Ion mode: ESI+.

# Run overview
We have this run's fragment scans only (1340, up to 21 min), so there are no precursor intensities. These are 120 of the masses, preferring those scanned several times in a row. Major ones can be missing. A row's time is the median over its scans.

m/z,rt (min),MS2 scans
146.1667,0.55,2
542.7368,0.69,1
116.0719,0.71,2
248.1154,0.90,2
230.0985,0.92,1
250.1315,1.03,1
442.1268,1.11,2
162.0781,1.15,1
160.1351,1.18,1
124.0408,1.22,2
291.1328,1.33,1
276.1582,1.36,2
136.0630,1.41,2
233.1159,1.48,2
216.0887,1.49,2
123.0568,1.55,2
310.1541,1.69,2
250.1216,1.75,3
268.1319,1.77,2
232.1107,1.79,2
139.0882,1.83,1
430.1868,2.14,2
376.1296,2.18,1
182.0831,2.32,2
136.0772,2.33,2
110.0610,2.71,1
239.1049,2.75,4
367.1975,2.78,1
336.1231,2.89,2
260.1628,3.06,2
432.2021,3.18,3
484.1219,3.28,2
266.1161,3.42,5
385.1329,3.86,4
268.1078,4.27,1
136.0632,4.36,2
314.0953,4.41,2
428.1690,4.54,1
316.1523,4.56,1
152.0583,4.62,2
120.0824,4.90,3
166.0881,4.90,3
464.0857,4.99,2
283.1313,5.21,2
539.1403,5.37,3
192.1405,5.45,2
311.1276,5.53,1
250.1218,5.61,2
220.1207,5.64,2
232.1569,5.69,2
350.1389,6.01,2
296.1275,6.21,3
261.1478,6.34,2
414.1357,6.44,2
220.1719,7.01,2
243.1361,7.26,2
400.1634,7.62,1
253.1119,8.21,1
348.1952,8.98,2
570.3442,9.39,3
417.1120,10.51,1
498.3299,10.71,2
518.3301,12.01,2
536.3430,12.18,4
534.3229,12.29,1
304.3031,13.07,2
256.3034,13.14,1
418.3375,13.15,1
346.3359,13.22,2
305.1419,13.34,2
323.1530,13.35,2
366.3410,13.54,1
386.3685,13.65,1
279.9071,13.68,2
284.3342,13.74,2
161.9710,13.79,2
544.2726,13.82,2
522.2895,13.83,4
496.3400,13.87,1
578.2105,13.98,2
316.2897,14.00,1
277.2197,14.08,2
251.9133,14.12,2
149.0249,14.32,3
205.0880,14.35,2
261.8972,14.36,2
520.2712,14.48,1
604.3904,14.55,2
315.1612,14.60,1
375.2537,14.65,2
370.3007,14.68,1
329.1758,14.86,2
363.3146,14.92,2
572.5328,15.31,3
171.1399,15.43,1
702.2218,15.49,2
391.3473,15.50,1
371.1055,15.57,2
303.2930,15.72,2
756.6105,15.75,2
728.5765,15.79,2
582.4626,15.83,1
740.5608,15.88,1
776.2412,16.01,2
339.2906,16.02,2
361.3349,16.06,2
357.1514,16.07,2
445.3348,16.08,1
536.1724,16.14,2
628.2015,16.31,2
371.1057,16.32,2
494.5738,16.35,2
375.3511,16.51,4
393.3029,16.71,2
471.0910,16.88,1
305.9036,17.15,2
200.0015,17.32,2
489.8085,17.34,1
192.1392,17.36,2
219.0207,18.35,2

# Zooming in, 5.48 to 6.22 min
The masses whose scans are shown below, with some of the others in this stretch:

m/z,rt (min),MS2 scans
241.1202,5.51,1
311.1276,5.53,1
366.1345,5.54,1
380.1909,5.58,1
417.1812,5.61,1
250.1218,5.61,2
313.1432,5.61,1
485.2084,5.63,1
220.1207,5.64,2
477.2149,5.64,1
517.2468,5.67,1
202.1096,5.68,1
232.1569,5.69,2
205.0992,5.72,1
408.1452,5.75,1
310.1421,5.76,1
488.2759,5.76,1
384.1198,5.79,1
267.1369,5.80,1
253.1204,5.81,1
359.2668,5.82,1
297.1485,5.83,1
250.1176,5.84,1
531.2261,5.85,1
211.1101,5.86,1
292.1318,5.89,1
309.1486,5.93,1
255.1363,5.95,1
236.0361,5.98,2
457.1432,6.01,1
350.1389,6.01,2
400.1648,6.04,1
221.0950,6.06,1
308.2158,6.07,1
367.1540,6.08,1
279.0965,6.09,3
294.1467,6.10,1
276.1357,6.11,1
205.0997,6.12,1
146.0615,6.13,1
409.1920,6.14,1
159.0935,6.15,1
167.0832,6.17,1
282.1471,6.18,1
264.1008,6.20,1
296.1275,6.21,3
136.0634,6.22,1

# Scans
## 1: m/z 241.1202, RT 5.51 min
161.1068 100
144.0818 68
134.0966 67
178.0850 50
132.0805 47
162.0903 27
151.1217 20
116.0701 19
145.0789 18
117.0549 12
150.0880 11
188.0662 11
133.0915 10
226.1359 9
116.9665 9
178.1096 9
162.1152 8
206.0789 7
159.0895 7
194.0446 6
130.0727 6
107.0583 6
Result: Tentative composition C11H17N2O4+. (p = 0.60).
Peaks: 116.0701 C5H10NO2+ | 117.0549 C5H9O3+ | 132.0805 C9H10N+ | 134.0966 C9H12N+ | 144.0818 C10H10N+ | 151.1217 C9H15N2+ (loss of C2H2O4) | 161.1068 C10H13N2+ (loss of CH4O4) | 162.0903 C10H12NO+ (loss of CH5NO3) | 178.0850 C10H12NO2+ (loss of CH5NO2)

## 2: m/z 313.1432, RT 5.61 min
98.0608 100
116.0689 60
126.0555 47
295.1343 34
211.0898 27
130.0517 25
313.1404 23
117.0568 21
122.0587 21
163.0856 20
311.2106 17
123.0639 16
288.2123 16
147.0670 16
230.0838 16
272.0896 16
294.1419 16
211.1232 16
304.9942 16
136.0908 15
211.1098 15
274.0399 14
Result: By mass alone: 116.0689 C5H10NO2+. Formula: undetermined. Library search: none.

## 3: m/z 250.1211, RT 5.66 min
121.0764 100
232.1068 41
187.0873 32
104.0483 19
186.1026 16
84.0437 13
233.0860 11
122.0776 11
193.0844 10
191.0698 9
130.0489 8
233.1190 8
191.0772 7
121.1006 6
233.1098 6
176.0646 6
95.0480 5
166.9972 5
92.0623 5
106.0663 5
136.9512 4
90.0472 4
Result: Tentative composition C12H16N3O3+. (p = 0.60).
Peaks: 84.0437 C4H6NO+ | 104.0483 C7H6N+ | 106.0663 C7H8N+ | 121.0764 C7H9N2+ | 121.1006 C9H13+ | 130.0489 C5H8NO3+ | 186.1026 C11H12N3+ (loss of CH2O2 + H2O) | 187.0873 C11H11N2O+ (loss of CH5NO2) | 191.0698 C11H11O3+ (loss of CH5N3) | 232.1068 C12H14N3O2+ (loss of H2O)

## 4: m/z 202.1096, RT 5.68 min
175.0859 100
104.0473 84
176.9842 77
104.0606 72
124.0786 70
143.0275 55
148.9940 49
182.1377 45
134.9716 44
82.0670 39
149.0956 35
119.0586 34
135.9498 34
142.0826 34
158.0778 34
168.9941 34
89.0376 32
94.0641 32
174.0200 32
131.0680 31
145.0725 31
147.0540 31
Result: Ion formula C9H16NO4+; adduct and structure open. This ion alone may not settle the call. Much of the strong signal is not assigned to this ion.

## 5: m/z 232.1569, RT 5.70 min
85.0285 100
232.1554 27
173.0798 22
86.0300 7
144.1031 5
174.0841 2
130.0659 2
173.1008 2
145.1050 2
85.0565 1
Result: [M+H]+ of CAR 4:0, C11H21NO4 (rule-based lipid annotation).
Peaks: 85.0285 C4H5O2+ | 144.1031 C7H14NO2+ (loss of C4H8O2) | 173.0798 C8H13O4+ (loss of C3H9N) | 232.1554 C11H22NO4+ (precursor)

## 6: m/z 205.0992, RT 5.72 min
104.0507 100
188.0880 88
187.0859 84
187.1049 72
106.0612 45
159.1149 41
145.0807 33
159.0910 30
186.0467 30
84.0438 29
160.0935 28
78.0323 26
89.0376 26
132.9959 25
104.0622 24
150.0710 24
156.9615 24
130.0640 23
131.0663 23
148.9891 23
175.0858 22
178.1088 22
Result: C11H13N2O2+; most likely C11H12N2O2 as [M+H]+. No structure assigned. Much of the strong signal is not assigned to this ion.

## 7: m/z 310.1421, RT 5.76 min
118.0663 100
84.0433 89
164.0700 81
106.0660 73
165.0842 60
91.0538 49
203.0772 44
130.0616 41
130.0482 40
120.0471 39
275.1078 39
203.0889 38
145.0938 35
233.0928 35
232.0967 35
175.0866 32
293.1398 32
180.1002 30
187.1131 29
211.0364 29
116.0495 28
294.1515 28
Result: Ranked ion formulas (unconfirmed): C14H20N3O5+, score 0.40. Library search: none.

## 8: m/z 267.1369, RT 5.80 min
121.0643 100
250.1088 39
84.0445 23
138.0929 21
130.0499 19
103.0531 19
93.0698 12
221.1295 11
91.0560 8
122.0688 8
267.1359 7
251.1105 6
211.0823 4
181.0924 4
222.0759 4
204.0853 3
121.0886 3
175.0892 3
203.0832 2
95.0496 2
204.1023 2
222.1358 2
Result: [M+H]+ of C13H18N2O4; best candidate, uncertain: gamma-glutamyltyramine, NC(CCC(=O)NCCc1ccc(O)cc1)C(=O)O. (p = 0.69). Class: Carboxylic acids and derivatives.
Possible structures for C13H18N2O4 [M+H]+ (probability): gamma-glutamyltyramine, NC(CCC(=O)NCCc1ccc(O)cc1)C(=O)O, p=0.69 | NC(=O)CCC(NCCc1ccc(O)cc1)C(=O)O, p=0.03 | something else, p=0.28
Peaks: 84.0445 C4H6NO+ | 91.0560 C7H7+ | 93.0698 C7H9+ | 103.0531 C8H7+ | 121.0643 C8H9O+ | 130.0499 C5H8NO3+ | 138.0929 C8H12NO+ | 221.1295 C12H17N2O2+ (loss of CH2O2) | 250.1088 C13H16NO4+ (loss of NH3) | 267.1359 C13H19N2O4+ (precursor)

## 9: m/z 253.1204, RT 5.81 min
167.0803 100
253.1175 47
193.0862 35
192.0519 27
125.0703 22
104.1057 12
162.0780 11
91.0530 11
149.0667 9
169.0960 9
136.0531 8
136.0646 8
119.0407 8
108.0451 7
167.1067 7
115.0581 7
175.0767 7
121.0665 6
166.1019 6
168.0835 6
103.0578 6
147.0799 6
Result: Ranked ion formulas (unconfirmed): C12H17N2O4+, score 0.54. The first would be C12H16N2O4 as [M+H]+. Assuming C12H17N2O4+: fragment formulas: 193.0862 C11H13O3+, 175.0767 C11H11O2+, 169.0960 C8H13N2O2+, 167.1067 C10H15O2+, 167.0803 C8H11N2O2+, 162.0780 C6H12NO4+, 147.0799 C10H11O+, 125.0703 C6H9N2O+, 121.0665 C8H9O+, 108.0451 C6H6NO+, 91.0530 C7H7+. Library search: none.

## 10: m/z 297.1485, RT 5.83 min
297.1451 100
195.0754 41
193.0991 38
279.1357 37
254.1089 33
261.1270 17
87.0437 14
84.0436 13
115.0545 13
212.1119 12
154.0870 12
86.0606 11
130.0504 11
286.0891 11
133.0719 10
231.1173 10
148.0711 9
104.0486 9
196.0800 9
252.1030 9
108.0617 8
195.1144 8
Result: Losses from the precursor: H2O to 279.1357, 2 H2O to 261.1270. By mass alone: 87.0437 C4H7O2+, 86.0606 C4H8NO+. Formula: undetermined. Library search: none.

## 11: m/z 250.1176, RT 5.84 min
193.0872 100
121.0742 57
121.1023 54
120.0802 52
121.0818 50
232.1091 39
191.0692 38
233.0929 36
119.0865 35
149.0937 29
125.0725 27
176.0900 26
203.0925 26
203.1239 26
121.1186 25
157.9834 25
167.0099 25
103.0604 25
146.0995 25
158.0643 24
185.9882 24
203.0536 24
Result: Losses from the precursor: C5H7NO3 to 121.0742. By mass alone: 121.1023 C9H13+. Formula: undetermined. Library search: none.

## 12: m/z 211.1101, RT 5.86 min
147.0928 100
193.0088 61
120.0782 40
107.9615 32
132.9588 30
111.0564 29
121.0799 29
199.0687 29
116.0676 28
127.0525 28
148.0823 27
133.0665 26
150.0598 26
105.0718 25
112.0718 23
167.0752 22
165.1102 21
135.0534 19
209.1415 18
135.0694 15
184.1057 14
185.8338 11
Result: Losses from the precursor: CH2O2 + H2O to 147.0928. By mass alone: 111.0564 C5H7N2O+. Formula: undetermined. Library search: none.

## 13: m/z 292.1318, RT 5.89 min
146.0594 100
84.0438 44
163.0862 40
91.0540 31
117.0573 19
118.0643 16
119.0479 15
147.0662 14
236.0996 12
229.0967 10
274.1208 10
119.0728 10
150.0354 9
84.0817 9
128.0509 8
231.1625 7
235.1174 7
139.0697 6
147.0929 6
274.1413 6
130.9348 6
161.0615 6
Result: Tentative composition C14H18N3O4+. (p = 0.61). Class: Carboxylic acids and derivatives.
Peaks: 84.0438 C4H6NO+ | 84.0817 C5H10N+ | 91.0540 C7H7+ | 118.0643 C8H8N+ | 128.0509 C9H6N+ | 139.0697 C3H11N2O4+ | 146.0594 C9H8NO+ | 147.0662 C6H11O4+ | 147.0929 C9H11N2+ | 161.0615 C10H9O2+ | 163.0862 C9H11N2O+ | 229.0967 C13H13N2O2+ (loss of CH5NO2) | 274.1208 C14H16N3O3+ (loss of H2O)

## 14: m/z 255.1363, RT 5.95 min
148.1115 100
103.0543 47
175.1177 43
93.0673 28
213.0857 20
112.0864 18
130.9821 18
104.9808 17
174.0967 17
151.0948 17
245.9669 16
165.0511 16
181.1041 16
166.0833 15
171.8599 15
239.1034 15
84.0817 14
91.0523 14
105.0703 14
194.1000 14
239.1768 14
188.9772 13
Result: Losses from the precursor: C3H6 to 213.0857. By mass alone: 84.0817 C5H10N+. Formula: undetermined. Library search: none.

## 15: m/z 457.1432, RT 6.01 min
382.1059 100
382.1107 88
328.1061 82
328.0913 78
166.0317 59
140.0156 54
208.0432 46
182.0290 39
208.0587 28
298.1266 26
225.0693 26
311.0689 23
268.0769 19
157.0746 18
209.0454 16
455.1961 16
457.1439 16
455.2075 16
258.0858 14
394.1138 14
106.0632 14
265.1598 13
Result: C18H25N4O8S+; most likely C18H24N4O8S as [M+H]+. No structure assigned. (p = 0.75).
Possible structures for C18H24N4O8S [M+H]+ (probability): acetaminophen glutathione conjugate, CC(=O)Nc1ccc(O)c(SCC(NC(=O)CCC(N)C(=O)O)C(=O)NCC(=O)O)c1, p=0.44 | NC(CCC(=O)NC(CSc1c(O)c(O)cc2c1CCN2)C(=O)NCC(=O)O)C(=O)O, p=0.05 | something else, p=0.51
Peaks: 140.0156 C6H6NOS+ | 157.0746 C10H9N2+ | 166.0317 C8H8NOS+ | 258.0858 C13H12N3O3+ | 265.1598 C16H25OS+ | 328.0913 C16H14N3O5+ | 382.1059 C16H20N3O6S+ (loss of C2H5NO2) | 382.1107 C16H20N3O6S+ (loss of C2H5NO2) | 457.1439 C18H25N4O8S+ (precursor)

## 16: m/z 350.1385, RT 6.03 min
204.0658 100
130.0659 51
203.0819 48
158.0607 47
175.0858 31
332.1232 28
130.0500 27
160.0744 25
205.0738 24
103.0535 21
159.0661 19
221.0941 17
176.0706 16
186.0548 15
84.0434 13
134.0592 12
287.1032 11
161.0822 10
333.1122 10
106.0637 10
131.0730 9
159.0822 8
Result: C16H20N3O6+; most likely C16H19N3O6 as [M+H]+. No structure assigned. (p = 0.82).
Possible structures for C16H19N3O6 [M+H]+ (probability): NC(CCC(=O)NC(Cc1c[nH]c2ccc(O)cc12)C(=O)O)C(=O)O, p=0.15 | something else, p=0.85
Peaks: 84.0434 C4H6NO+ | 103.0535 C8H7+ | 106.0637 C7H8N+ | 130.0500 C5H8NO3+ | 130.0659 C9H8N+ | 134.0592 C8H8NO+ | 158.0607 C10H8NO+ | 159.0822 C11H11O+ | 160.0744 C10H10NO+ | 161.0822 C7H13O4+ | 175.0858 C10H11N2O+ | 176.0706 C10H10NO2+ | 186.0548 C11H8NO2+ | 203.0819 C11H11N2O2+ | 204.0658 C11H10NO3+ | 221.0941 C11H13N2O3+ | 287.1032 C15H15N2O4+ (loss of CH5NO2) | 332.1232 C16H18N3O5+ (loss of H2O) | 333.1122 C16H17N2O6+ (loss of NH3)

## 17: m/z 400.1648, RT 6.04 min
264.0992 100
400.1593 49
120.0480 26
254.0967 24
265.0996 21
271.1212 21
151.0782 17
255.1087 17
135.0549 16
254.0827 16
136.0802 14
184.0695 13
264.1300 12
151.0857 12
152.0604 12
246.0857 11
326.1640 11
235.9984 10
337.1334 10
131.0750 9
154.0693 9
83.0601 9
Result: Losses from the precursor: C2H2O3 to 326.1640, C5H7NO3 to 271.1212. Formula: undetermined. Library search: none.

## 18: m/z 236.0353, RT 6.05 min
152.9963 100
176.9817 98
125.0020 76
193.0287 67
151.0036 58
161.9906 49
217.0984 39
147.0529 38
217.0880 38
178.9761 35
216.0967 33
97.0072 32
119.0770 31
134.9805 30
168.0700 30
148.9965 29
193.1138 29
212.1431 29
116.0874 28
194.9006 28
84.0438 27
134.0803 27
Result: Losses from the precursor: HNCO to 193.0287. Formula: undetermined. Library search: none.

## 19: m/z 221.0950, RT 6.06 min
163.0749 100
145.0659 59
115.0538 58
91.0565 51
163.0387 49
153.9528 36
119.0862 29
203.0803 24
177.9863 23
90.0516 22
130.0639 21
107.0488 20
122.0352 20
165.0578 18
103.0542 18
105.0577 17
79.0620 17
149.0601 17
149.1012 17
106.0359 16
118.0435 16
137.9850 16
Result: Ranked ion formulas (unconfirmed): C11H13N2O3+, score 0.40. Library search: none.

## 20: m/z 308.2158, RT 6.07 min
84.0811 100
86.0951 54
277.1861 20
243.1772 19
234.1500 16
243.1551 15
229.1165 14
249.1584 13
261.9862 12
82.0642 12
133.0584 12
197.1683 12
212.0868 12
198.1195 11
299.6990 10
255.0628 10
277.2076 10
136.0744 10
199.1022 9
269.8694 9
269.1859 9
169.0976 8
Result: By mass alone: 86.0951 C5H12N+, 84.0811 C5H10N+. Formula: undetermined. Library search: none.

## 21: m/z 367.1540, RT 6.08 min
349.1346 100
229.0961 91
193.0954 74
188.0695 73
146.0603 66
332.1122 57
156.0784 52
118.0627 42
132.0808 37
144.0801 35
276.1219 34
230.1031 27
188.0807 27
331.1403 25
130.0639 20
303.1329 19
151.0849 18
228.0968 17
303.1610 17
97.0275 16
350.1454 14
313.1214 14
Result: C17H23N2O7+; most likely C17H22N2O7 as [M+H]+. No structure assigned. (p = 0.80).
Possible structures for C17H22N2O7 [M+H]+ (probability): 1-beta-D-Glucopyranosyl-L-tryptophan, NC(Cc1cn(C2OC(CO)C(O)C(O)C2O)c2ccccc12)C(=O)O, p=0.43 | O=C(O)C(Cc1c[nH]c2ccccc12)NCC(=O)C(O)C(O)C(O)CO, p=0.07 | NC(Cc1c[nH]c2ccccc12)C(=O)C(O)C(=O)C(O)C(O)C(O)CO, p=0.04 | N-(1-Deoxy-1-fructosyl)tryptophan, O=C(O)C(Cc1c[nH]c2ccccc12)NCC1(O)OC(CO)C(O)C1O, p=0.04 | something else, p=0.42
Peaks: 97.0275 C5H5O2+ | 130.0639 C9H8N+ | 132.0808 C9H10N+ | 144.0801 C10H10N+ | 146.0603 C9H8NO+ | 151.0849 C8H11N2O+ | 188.0695 C11H10NO2+ | 229.0961 C13H13N2O2+ | 230.1031 C10H16NO5+ | 276.1219 C15H18NO4+ (loss of C2H5NO3) | 303.1329 C16H19N2O4+ (loss of CH2O2 + H2O) | 313.1214 C17H17N2O4+ (loss of 3 H2O) | 332.1122 C17H18NO6+ (loss of H2O + NH3)

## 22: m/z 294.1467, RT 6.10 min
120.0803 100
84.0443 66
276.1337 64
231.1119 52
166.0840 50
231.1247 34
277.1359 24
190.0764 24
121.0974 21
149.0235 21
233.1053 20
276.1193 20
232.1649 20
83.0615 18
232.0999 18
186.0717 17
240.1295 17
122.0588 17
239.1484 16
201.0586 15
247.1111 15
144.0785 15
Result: Tentative composition C14H20N3O4+. (p = 0.69).
Possible structures for C14H19N3O4 [M+H]+ (probability): Gln-Phe, NC(=O)CCC(N)C(=O)NC(Cc1ccccc1)C(=O)O, p=0.14 | Phenylalanyl-Gamma-glutamate, NC(CCC(=O)NC(=O)C(N)Cc1ccccc1)C(=O)O, p=0.04 | something else, p=0.82
Peaks: 83.0615 C4H7N2+ | 84.0443 C4H6NO+ | 120.0803 C8H10N+ | 121.0974 C4H13N2O2+ | 122.0588 C7H8NO+ | 149.0235 C8H5O3+ | 166.0840 C4H12N3O4+ | 231.1119 C13H15N2O2+ (loss of CH5NO2) | 276.1337 C14H18N3O3+ (loss of H2O)

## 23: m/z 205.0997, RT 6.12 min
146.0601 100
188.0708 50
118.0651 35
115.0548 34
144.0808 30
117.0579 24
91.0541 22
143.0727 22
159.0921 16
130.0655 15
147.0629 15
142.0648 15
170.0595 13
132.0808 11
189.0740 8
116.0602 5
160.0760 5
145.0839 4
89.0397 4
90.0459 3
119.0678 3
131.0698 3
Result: Ion formula C11H13N2O2+; adduct and structure open. (p = 1.00). Class: Indoles and derivatives.
Peaks: 89.0397 C7H5+ | 91.0541 C7H7+ | 115.0548 C9H7+ (loss of C2H6N2O2) | 118.0651 C8H8N+ (loss of C3H5NO2) | 130.0655 C9H8N+ (loss of C2H5NO2) | 132.0808 C9H10N+ (loss of C2H3NO2) | 142.0648 C10H8N+ (loss of CH5NO2) | 144.0808 C10H10N+ (loss of CH3NO2) | 146.0601 C9H8NO+ (loss of C2H5NO) | 159.0921 C10H11N2+ (loss of CH2O2) | 160.0760 C10H10NO+ (loss of CH3NO) | 170.0595 C11H8NO+ (loss of H2O + NH3) | 188.0708 C11H10NO2+ (loss of NH3)

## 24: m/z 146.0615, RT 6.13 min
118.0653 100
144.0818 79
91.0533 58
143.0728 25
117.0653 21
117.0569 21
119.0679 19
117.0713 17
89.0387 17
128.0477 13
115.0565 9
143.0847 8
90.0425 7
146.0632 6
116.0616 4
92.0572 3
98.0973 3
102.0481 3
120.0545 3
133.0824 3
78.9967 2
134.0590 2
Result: Ion formula C9H8NO+; adduct and structure open. (p = 1.00). Class: Indoles and derivatives. May be an in-source fragment.
Peaks: 89.0387 C7H5+ (loss of C2H3NO) | 91.0533 C7H7+ (loss of C2HNO) | 118.0653 C8H8N+ (loss of CO)

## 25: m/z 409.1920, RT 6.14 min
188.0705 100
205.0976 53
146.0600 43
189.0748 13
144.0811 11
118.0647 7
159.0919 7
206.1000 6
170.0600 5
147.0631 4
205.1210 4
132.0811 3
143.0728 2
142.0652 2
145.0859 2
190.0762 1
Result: Ion formula C22H25N4O4+; adduct and structure open. (p = 0.99). Class: Indoles and derivatives.
Peaks: 118.0647 C8H8N+ | 144.0811 C10H10N+ | 146.0600 C9H8NO+ | 159.0919 C10H11N2+ | 170.0600 C11H8NO+ | 188.0705 C11H10NO2+ | 205.0976 C11H13N2O2+

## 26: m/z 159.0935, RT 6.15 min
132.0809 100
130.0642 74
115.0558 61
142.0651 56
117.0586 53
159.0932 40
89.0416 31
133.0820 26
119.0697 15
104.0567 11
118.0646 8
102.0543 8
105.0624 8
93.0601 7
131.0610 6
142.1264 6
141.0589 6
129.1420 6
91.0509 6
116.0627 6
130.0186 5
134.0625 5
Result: C10H11N2+; most likely C10H10N2 as [M+H]+. No structure assigned. (p = 0.95).
Peaks: 115.0558 C9H7+ (loss of CH4N2) | 130.0642 C9H8N+ (loss of CH3N) | 131.0610 C8H7N2+ (loss of C2H4) | 132.0809 C9H10N+ (loss of HCN) | 142.0651 C10H8N+ (loss of NH3) | 159.0932 C10H11N2+ (precursor)

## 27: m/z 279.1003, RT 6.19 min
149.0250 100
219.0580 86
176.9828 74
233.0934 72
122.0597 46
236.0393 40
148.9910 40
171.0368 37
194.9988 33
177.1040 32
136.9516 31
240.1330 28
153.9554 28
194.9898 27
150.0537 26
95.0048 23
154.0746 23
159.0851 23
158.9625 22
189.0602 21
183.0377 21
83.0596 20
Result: Ion formula C13H15N2O5+; adduct and structure open. This ion alone may not settle the call.

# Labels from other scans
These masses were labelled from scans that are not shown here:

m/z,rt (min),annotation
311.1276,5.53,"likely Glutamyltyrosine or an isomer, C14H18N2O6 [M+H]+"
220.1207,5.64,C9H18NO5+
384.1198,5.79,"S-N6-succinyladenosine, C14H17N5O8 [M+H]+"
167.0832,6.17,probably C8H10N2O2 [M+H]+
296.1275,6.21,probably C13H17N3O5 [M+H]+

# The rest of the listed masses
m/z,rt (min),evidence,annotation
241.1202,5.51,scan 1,tentatively C11H17N2O4+
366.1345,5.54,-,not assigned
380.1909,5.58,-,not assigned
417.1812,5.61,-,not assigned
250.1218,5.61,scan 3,tentatively C12H16N3O3+
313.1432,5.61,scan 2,not assigned
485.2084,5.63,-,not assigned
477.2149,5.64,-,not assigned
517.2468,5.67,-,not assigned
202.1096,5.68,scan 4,probably C9H16NO4+ (the spectrum may be mixed)
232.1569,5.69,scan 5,"CAR 4:0, C11H21NO4 [M+H]+"
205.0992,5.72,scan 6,probably C11H12N2O2 [M+H]+ (the spectrum may be mixed)
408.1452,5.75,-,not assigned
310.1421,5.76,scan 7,not assigned
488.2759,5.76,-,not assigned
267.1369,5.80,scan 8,"tentatively gamma-glutamyltyramine, C13H18N2O4 [M+H]+"
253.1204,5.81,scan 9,not assigned
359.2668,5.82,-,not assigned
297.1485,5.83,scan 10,not assigned
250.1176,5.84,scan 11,not assigned
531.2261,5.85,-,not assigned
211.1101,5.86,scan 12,not assigned
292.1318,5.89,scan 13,tentatively C14H18N3O4+
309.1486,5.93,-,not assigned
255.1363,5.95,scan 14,not assigned
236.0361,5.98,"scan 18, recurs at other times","not assigned (perhaps background, or a peak's tail)"
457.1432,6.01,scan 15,probably C18H24N4O8S [M+H]+
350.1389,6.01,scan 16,probably C16H19N3O6 [M+H]+
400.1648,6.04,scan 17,not assigned
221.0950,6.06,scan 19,not assigned
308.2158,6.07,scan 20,not assigned
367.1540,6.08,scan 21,probably C17H22N2O7 [M+H]+
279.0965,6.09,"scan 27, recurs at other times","probably C13H15N2O5+ (perhaps background, or a peak's tail)"
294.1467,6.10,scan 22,tentatively C14H20N3O4+
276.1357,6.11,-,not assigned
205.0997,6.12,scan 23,C11H13N2O2+
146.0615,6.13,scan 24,C9H8NO+
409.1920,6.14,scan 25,C22H25N4O4+
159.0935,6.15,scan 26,probably C10H10N2 [M+H]+
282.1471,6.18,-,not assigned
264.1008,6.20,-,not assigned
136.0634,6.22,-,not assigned